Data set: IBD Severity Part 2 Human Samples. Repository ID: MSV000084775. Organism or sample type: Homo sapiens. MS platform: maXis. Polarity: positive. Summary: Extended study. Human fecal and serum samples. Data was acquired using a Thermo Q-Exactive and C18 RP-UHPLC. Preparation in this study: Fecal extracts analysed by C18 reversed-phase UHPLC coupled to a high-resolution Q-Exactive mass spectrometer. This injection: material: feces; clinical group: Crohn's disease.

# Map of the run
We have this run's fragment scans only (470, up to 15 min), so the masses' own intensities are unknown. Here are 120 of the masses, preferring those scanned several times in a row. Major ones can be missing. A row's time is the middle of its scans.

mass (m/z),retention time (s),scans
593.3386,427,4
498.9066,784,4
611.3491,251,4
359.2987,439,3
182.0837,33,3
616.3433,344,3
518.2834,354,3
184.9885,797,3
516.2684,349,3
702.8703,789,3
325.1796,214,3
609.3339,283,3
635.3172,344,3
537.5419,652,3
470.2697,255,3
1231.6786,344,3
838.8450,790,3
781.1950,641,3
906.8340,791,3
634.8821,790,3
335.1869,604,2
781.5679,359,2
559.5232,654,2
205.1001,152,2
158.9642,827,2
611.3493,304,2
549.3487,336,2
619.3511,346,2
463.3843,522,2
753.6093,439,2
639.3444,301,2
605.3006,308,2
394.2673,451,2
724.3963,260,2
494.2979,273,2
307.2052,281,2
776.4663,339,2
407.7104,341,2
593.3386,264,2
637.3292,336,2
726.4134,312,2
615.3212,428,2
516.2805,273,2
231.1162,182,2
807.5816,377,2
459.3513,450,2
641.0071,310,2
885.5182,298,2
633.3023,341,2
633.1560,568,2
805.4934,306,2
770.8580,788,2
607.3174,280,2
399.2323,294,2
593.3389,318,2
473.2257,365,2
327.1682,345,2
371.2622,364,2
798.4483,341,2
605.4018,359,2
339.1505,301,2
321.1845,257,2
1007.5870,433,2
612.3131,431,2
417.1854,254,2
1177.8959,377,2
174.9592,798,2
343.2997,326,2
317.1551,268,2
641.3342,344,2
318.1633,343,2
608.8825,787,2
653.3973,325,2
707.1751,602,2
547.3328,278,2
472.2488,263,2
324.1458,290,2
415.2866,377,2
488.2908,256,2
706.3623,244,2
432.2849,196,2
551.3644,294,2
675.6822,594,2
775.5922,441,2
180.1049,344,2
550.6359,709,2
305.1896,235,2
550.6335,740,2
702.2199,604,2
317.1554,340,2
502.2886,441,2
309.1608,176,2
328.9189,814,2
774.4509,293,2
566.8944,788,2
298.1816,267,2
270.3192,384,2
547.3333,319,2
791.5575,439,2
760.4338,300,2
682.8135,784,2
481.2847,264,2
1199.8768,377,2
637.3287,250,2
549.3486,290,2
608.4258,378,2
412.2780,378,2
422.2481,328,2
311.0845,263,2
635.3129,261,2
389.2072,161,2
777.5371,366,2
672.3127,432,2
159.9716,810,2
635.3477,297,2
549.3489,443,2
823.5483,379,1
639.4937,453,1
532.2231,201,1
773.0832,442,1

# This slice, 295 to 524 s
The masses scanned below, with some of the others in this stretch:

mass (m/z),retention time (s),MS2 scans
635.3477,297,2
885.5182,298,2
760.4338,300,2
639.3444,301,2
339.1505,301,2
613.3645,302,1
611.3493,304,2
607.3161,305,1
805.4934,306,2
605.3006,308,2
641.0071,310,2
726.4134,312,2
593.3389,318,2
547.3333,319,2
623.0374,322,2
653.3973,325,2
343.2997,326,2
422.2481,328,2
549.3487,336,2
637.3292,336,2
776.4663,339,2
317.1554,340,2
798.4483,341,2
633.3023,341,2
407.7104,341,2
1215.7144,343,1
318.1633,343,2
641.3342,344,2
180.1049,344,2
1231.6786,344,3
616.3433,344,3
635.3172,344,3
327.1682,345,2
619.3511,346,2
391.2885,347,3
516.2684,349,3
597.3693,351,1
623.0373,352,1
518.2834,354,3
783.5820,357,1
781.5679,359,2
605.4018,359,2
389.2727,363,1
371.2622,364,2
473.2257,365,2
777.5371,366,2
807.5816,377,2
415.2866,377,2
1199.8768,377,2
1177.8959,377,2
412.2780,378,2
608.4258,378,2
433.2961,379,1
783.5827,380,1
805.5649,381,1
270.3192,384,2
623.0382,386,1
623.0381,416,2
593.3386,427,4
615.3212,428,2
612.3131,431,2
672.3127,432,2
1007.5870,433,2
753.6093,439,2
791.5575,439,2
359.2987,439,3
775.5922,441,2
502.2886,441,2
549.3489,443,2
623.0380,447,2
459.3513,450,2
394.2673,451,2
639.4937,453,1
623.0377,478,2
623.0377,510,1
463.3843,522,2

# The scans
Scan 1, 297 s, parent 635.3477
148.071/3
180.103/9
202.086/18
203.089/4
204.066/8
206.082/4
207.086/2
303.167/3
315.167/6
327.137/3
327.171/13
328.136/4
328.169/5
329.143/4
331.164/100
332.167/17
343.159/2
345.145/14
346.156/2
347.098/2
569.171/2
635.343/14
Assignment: C33H48N4NaO7+; most likely C33H48N4O7 as [M+Na]+. No structure assigned. This ion alone may not settle the call. (p = 0.82).
Assigned peaks:
  180.103: C10H14NO2+
  202.086: C12H12NO2+
  204.066: C11H10NO3+
  635.343: precursor

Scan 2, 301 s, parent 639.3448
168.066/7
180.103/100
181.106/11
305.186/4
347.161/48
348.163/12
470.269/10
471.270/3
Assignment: C34H47N4O8+; most likely C34H46N4O8 as [M+H]+. No structure assigned. A better scan would help confirm this. (p = 0.72).
Assigned peaks:
  168.066: C8H10NO3+
  180.103: C10H14NO2+

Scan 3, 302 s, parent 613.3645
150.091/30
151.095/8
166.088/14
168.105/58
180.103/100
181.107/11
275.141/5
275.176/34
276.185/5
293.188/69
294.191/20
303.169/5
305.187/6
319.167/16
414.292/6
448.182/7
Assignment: C33H49N4O7+; most likely C33H48N4O7 as [M+H]+. No structure assigned.

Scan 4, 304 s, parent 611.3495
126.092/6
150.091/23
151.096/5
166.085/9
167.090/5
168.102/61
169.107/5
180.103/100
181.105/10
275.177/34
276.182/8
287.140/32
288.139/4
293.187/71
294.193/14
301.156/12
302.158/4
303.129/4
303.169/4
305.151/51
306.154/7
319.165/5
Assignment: Ion formula probably C33H47N4O7+. (p = 0.85).
Assigned peaks:
  126.092: C7H12NO+
  150.091: C9H12NO+
  166.085: C9H12NO2+
  167.090: C6H15O5+
  168.102: C9H14NO2+
  275.177: C21H23+
  288.139: C20H18NO+

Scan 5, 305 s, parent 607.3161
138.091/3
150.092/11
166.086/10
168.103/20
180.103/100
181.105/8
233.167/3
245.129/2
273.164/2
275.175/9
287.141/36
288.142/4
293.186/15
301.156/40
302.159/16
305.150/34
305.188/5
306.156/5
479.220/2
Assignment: Composition C33H43N4O7+; not identified further. (p = 0.95). Likely class: Tetrapyrroles and derivatives.
Assigned peaks:
  150.092: C9H12NO+
  166.086: C9H12NO2+
  168.103: C9H14NO2+
  305.188: C22H25O+

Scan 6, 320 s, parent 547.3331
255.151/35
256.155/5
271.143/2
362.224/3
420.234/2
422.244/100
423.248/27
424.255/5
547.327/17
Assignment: C32H43N4O4+; most likely C32H42N4O4 as [M+H]+. No structure assigned. (p = 0.80).
Assigned peaks:
  424.255: C25H34N3O3+ loss of C7H9NO
  547.327: precursor

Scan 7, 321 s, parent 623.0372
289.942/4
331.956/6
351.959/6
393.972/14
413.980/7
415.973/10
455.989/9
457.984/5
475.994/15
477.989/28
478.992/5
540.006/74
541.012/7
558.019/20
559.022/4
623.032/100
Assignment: Reads as inorganic or metal-containing ion. A better scan would help confirm this. (p = 0.78)

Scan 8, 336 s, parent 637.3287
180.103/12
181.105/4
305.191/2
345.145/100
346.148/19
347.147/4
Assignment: Ion formula probably C34H45N4O8+. (p = 0.64)

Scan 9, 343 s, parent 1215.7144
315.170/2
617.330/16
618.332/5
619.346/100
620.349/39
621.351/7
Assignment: Ion formula probably C66H96N8NaO12+. This ion alone may not settle the call. Much of the strong signal is not assigned to this ion.

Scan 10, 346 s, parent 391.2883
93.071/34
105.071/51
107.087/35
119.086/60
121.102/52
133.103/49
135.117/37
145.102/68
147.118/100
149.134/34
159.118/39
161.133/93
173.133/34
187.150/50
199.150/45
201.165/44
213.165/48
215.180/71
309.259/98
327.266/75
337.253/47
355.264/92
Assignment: C24H39O4+; most likely C24H38O4 as [M+H]+. No structure assigned. (p = 0.83).
Assigned peaks:
  105.071: C8H9+
  107.087: C8H11+
  119.086: C9H11+
  121.102: C9H13+
  135.117: C10H15+
  145.102: C11H13+
  147.118: C11H15+
  161.133: C12H17+
  173.133: C13H17+
  215.180: C16H23+ loss of C8H16O4
  309.259: C23H33+
  327.266: C23H35O+ loss of CH2O2 + H2O
  337.253: C24H33O+ loss of 3 H2O
  355.264: C24H35O2+ loss of 2 H2O

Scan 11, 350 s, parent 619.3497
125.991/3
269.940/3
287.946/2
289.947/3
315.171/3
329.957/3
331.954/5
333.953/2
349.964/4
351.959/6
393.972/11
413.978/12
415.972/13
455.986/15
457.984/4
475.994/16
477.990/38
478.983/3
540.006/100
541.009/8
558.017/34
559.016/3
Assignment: Ion formula probably C33H48N4NaO6+. A better scan would help confirm this. Much of the strong signal is not assigned to this ion.

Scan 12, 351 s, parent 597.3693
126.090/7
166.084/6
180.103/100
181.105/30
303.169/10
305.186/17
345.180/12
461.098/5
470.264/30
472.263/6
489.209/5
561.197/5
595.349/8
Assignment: Ion formula probably C33H49N4O6+. This ion alone may not settle the call.

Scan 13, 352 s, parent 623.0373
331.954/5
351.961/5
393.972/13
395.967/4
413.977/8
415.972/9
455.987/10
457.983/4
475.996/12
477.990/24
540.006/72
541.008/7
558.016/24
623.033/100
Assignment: Reads as inorganic or metal-containing ion. A better scan would help confirm this. (p = 0.78)

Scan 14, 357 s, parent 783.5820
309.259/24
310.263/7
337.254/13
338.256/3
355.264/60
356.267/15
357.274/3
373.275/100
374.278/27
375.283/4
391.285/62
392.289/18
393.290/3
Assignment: Ion formula probably C48H79O8+. The call may need more than this one scan. (p = 0.53).
Assigned peaks:
  309.259: C23H33+
  355.264: C24H35O2+
  373.275: C24H37O3+
  391.285: C24H39O4+
Chance of each structure for C48H78O8 [M+H]+:
  CC(CCC(=O)O)C1CCC2C3C(O)CC4CC(OC(=O)CCC(C)C5CCC6C7C(O)CC8CC(O)CCC8(C)C7CC(O)C56C)CCC4(C)C3CCC12C: 0.17
  CC(CCC(=O)OC1CCC2(C)C(C1)CC(O)C1C2CC(O)C2(C)C(C(C)CCC(=O)O)CCC12)C1CCC2C3CCC4CC(O)CCC4(C)C3CC(O)C12C: 0.04
  CC(CCC(=O)OC1CCC2(C)C(C1)CC(O)C1C2CC(O)C2(C)C(C(C)CCC(=O)O)CCC12)C1CCC2C3C(O)CC4CC(O)CCC4(C)C3CCC12C: 0.03
  other: 0.76

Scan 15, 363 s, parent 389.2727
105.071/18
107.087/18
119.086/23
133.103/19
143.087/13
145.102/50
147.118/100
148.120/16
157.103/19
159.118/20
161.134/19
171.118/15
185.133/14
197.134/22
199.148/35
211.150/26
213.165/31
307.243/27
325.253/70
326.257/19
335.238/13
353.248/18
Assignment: Tentatively 3,12-Diketocholanic acid, CC(CCC(=O)O)C1CCC2C3CCC4CC(=O)CCC4(C)C3CC(=O)C12C (C24H36O4, [M+H]+). (p = 0.69).
Assigned peaks:
  105.071: C8H9+
  107.087: C8H11+
  119.086: C9H11+
  145.102: C11H13+
  147.118: C11H15+
  159.118: C12H15+
  185.133: C14H17+
  197.134: C15H17+ loss of C9H20O4
  199.148: C15H19+ loss of C9H18O4
  213.165: C16H21+ loss of C8H16O4
  307.243: C23H31+
  325.253: C23H33O+ loss of CH2O2 + H2O
  335.238: C24H31O+ loss of 3 H2O
  353.248: C24H33O2+ loss of 2 H2O
Chance of each structure for C24H36O4 [M+H]+:
  3,12-Diketocholanic acid, CC(CCC(=O)O)C1CCC2C3CCC4CC(=O)CCC4(C)C3CC(=O)C12C: 0.69
  7,12-Dioxo-5beta-cholan-24-oic acid, CC(CCC(=O)O)C1CCC2C3C(=O)CC4CCCCC4(C)C3CC(=O)C12C: 0.03
  other: 0.28

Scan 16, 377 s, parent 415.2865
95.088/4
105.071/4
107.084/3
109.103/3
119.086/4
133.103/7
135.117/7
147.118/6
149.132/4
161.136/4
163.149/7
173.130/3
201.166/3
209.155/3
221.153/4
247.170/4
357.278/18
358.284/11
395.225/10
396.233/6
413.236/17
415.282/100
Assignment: [M+Na]+ of C24H40O4; probably ChenoDeoxyCholic acid, CC(CCC(=O)O)C1CCC2C3C(O)CC4CC(O)CCC4(C)C3CCC12C or a near isomer. (p = 0.85). Likely class: Steroids and steroid derivatives. A better scan would help confirm this.
Assigned peaks:
  105.071: C8H9+
  119.086: C9H11+
  135.117: C10H15+
  149.132: C11H17+
  163.149: C12H19+
  221.153: C14H21O2+ loss of C10H19NaO2
  247.170: C16H23O2+ loss of C8H17NaO2
  415.282: precursor

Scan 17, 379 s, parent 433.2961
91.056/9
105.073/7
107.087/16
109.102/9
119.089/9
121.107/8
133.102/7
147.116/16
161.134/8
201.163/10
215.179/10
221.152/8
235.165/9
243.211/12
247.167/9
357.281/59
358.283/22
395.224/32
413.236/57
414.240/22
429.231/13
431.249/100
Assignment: Ion formula probably C24H42NaO5+. This ion alone may not settle the call. Much of the strong signal is not assigned to this ion.

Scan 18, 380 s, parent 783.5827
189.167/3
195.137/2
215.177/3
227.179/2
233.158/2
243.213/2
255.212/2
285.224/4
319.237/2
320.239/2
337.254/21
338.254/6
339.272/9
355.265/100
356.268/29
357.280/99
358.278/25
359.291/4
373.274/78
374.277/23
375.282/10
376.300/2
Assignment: [M+H]+ of C48H78O8; a weak lead is CC(CCC(=O)O)C1CCC2C3C(O)CC4CC(OC(=O)CCC(C)C5CCC6C7C(O)CC8CC(O)CCC8(C)C7CC(O)C56C)CCC4(C)C3CCC12C or something close to it. (p = 0.51).
Assigned peaks:
  355.265: C24H35O2+
  357.280: C24H37O2+
  359.291: C24H39O2+
  373.274: C24H37O3+
Chance of each structure for C48H78O8 [M+H]+:
  CC(CCC(=O)O)C1CCC2C3C(O)CC4CC(OC(=O)CCC(C)C5CCC6C7C(O)CC8CC(O)CCC8(C)C7CC(O)C56C)CCC4(C)C3CCC12C: 0.24
  CC(CCC(=O)OC1CCC2(C)C(C1)CC(O)C1C2CC(O)C2(C)C(C(C)CCC(=O)O)CCC12)C1CCC2C3CCC4CC(O)CCC4(C)C3CC(O)C12C: 0.12
  CC(CCC(=O)OC1CCC2(C)C(C1)CC(O)C1C2CC(O)C2(C)C(C(C)CCC(=O)O)CCC12)C1CCC2C3C(O)CC4CC(O)CCC4(C)C3CCC12C: 0.07
  other: 0.57

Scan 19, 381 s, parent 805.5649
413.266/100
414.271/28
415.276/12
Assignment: Comes out with scan 18, and together they fit one molecule, C48H78O8, as [M+H]+ there and [M+Na]+ here. [M+Na]+ of C48H78O8; a weak lead is CC(CCC(=O)O)C1CCC2C3C(O)CC4CC(OC(=O)CCC(C)C5CCC6C7C(O)CC8CC(O)CCC8(C)C7CC(O)C56C)CCC4(C)C3CCC12C or something close to it. This ion alone may not settle the call. (p = 0.51)

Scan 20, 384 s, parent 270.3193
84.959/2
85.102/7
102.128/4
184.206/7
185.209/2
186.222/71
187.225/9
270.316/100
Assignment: Ion formula probably C18H40N+. A better scan would help confirm this. (p = 0.51).
Assigned peaks:
  85.102: C6H13+ loss of C12H27N
  102.128: C6H16N+ loss of C12H24
  184.206: C12H26N+ loss of C6H14
  186.222: C12H28N+ loss of C6H12
  270.316: precursor

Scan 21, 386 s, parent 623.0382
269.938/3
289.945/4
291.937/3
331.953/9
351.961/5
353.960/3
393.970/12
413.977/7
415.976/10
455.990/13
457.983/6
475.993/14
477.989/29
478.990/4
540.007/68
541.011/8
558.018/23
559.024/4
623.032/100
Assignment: Reads as inorganic or metal-containing ion. A better scan would help confirm this. (p = 0.78)

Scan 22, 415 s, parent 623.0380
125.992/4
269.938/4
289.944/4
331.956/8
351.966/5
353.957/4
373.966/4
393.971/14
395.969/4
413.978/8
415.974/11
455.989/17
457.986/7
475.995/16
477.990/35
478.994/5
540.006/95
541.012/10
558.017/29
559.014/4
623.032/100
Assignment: Reads as inorganic or metal-containing ion. A better scan would help confirm this. (p = 0.78)

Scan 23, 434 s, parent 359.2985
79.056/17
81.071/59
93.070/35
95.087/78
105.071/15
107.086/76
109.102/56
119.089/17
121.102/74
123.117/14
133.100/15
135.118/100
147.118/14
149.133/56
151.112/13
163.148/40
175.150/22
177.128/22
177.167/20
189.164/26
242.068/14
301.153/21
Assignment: Tentatively Lithocholic acid, CC(CCC(=O)O)C1CCC2C3CCC4CC(O)CCC4(C)C3CCC12C (C24H40O3, [M+H-H2O]+). (p = 0.59).
Assigned peaks:
  79.056: C6H7+
  93.070: C7H9+
  95.087: C7H11+
  107.086: C8H11+
  109.102: C8H13+
  121.102: C9H13+
  123.117: C9H15+
  133.100: C10H13+
  147.118: C11H15+
  149.133: C11H17+
  151.112: C10H15O+
  163.148: C12H19+ loss of C12H20O2
  177.128: C12H17O+ loss of C12H22O
  189.164: C14H21+ loss of C10H18O2
Chance of each structure for C24H40O3 [M+H-H2O]+:
  Lithocholic acid, CC(CCC(=O)O)C1CCC2C3CCC4CC(O)CCC4(C)C3CCC12C: 0.59
  CC(CCC(=O)O)C1CCC2C3CCC4CCCC(O)C4(C)C3CCC12C: 0.04
  7alpha-Hydroxy-5beta-cholan-24-oic Acid, CC(CCC(=O)O)C1CCC2C3C(O)CC4CCCCC4(C)C3CCC12C: 0.03
  other: 0.34

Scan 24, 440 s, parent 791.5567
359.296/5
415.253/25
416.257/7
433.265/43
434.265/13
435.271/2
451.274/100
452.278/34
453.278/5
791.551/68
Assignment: Ion formula probably C48H80KO6+. This ion alone may not settle the call. Much of the strong signal is not assigned to this ion.

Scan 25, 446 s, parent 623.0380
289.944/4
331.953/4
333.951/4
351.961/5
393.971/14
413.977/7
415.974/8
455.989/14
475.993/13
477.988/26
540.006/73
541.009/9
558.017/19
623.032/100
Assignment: Reads as inorganic or metal-containing ion. A better scan would help confirm this. (p = 0.78)

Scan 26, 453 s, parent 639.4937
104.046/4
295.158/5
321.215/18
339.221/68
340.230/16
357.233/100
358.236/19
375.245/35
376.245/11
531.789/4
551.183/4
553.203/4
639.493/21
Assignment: Ion formula probably C36H67N2O7+. The call may need more than this one scan. (p = 0.53).
Assigned peaks:
  321.215: C18H29N2O3+
  340.230: C15H34NO7+
  357.233: C18H33N2O5+
  375.245: C18H35N2O6+
  639.493: precursor
Chance of each structure for C36H66N2O7 [M+H]+:
  CC(C)CCCCCCCC=CCCC(=O)OC(CCCCCCCCCCC(C)C)CC(=O)NCC(=O)NC(CO)C(=O)O: 0.14
  CCCCCC=CCCCCCCCC(=O)OC(CCCCCCCC)CCCCCCC(=O)NCC(=O)NC(CO)C(=O)O: 0.05
  other: 0.81

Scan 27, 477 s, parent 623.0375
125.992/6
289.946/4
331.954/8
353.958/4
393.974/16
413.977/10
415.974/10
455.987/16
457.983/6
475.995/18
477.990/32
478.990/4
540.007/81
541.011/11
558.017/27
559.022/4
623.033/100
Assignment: Reads as inorganic or metal-containing ion. A better scan would help confirm this. (p = 0.78)

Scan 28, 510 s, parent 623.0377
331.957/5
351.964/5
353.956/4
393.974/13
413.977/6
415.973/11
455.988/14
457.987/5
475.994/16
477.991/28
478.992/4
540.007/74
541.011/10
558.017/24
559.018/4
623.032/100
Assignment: Reads as inorganic or metal-containing ion. A better scan would help confirm this. (p = 0.78)

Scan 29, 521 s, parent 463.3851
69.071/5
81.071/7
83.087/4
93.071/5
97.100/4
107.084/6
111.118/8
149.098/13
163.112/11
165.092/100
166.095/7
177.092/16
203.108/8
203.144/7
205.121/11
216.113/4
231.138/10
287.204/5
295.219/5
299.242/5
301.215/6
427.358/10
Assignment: Composition C29H51O4+; not identified further. A better scan would help confirm this.

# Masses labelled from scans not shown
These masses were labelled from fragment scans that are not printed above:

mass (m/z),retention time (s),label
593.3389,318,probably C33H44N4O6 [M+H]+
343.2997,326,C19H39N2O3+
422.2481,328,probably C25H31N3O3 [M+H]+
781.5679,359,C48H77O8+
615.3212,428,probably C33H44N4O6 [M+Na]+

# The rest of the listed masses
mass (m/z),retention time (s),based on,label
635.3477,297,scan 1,probably C33H48N4O7 [M+Na]+
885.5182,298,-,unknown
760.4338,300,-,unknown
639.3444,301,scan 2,probably C34H46N4O8 [M+H]+
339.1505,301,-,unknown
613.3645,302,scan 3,probably C33H48N4O7 [M+H]+
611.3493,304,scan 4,tentatively C33H47N4O7+
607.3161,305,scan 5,C33H43N4O7+
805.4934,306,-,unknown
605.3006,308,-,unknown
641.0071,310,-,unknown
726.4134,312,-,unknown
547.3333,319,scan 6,probably C32H42N4O4 [M+H]+
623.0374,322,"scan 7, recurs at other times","probably an inorganic or metal-containing ion (perhaps background, or a peak's tail)"
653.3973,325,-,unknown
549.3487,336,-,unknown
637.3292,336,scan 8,tentatively C34H45N4O8+
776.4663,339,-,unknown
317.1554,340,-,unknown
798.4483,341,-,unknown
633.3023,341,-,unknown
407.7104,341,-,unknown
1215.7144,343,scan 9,tentatively C66H96N8NaO12+ (the spectrum may be mixed)
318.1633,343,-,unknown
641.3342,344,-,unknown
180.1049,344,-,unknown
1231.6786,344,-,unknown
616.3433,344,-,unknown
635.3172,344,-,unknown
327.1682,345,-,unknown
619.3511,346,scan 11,tentatively C33H48N4NaO6+ (the spectrum may be mixed)
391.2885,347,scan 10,probably C24H38O4 [M+H]+
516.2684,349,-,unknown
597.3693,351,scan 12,tentatively C33H49N4O6+
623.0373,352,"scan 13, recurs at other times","probably an inorganic or metal-containing ion (perhaps background, or a peak's tail)"
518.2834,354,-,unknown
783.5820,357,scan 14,tentatively C48H79O8+
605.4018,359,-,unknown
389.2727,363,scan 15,"tentatively 3,12-Diketocholanic acid, C24H36O4 [M+H]+"
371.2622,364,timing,"probably [M+H-H2O]+ of the molecule that gives 389.2727 (tentatively 3,12-Diketocholanic acid)"
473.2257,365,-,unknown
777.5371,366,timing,"probably [2M+H]+ of the molecule that gives 389.2727 (tentatively 3,12-Diketocholanic acid)"
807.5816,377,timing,probably [2M+Na]+ of the molecule that gives 415.2866 (likely ChenoDeoxyCholic acid or an isomer)
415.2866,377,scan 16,"likely ChenoDeoxyCholic acid or an isomer, C24H40O4 [M+Na]+"
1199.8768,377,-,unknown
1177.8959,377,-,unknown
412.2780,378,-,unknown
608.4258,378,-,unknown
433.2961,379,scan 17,tentatively C24H42NaO5+ (the spectrum may be mixed)
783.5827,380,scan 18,"tentatively CC(CCC(=O)O)C1CCC2C3C(O)CC4CC(OC(=O)CCC(C)C5CCC6C7C(O)CC8CC(O)CCC8(C)C7CC(O)C56C)CCC4(C)C3CCC12C or an isomer, C48H78O8 [M+H]+"
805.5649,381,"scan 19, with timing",probably [M+Na]+ of the molecule that gives 783.5827 (C48H78O8)
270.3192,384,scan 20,tentatively C18H40N+
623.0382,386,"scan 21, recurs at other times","probably an inorganic or metal-containing ion (perhaps background, or a peak's tail)"
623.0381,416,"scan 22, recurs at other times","probably an inorganic or metal-containing ion (perhaps background, or a peak's tail)"
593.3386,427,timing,probably [M+H]+ of the molecule that gives 615.3212 (C33H44N4O6)
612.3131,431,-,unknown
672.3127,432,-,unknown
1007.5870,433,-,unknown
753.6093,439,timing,probably [2M+H]+ of the molecule that gives 359.2987 (tentatively Lithocholic acid)
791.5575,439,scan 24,tentatively C48H80KO6+ (the spectrum may be mixed)
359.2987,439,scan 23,"tentatively Lithocholic acid, C24H40O3 [M+H-H2O]+"
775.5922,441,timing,probably [2M+Na]+ of the molecule that gives 359.2987 (tentatively Lithocholic acid)
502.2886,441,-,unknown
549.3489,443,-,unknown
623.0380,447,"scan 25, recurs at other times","probably an inorganic or metal-containing ion (perhaps background, or a peak's tail)"
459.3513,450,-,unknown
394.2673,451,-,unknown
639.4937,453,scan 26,tentatively C36H67N2O7+
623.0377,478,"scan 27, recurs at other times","probably an inorganic or metal-containing ion (perhaps background, or a peak's tail)"
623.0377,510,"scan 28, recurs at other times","probably an inorganic or metal-containing ion (perhaps background, or a peak's tail)"
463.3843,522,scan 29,probably C29H51O4+

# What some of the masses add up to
- At 363 s, 3 masses probably come from one molecule, tentatively 3,12-Diketocholanic acid (C24H36O4): 389.2727 [M+H]+, 371.2622 [M+H-H2O]+ and 777.5371 [2M+H]+.
- At 377 s, 2 masses probably come from one molecule, likely ChenoDeoxyCholic acid or an isomer (C24H40O4): 415.2866 [M+Na]+ and 807.5816 [2M+Na]+.
- At 380 s, 2 masses probably come from one molecule, tentatively CC(CCC(=O)O)C1CCC2C3C(O)CC4CC(OC(=O)CCC(C)C5CCC6C7C(O)CC8CC(O)CCC8(C)C7CC(O)C56C)CCC4(C)C3CCC12C or an isomer (C48H78O8): 783.5827 [M+H]+ and 805.5649 [M+Na]+.
- At 428 s, 2 masses probably come from one molecule, C33H44N4O6: 615.3212 [M+Na]+ and 593.3386 [M+H]+.
- At 439 s, 3 masses probably come from one molecule, tentatively Lithocholic acid (C24H40O3): 359.2987 [M+H-H2O]+, 753.6093 [2M+H]+ and 775.5922 [2M+Na]+.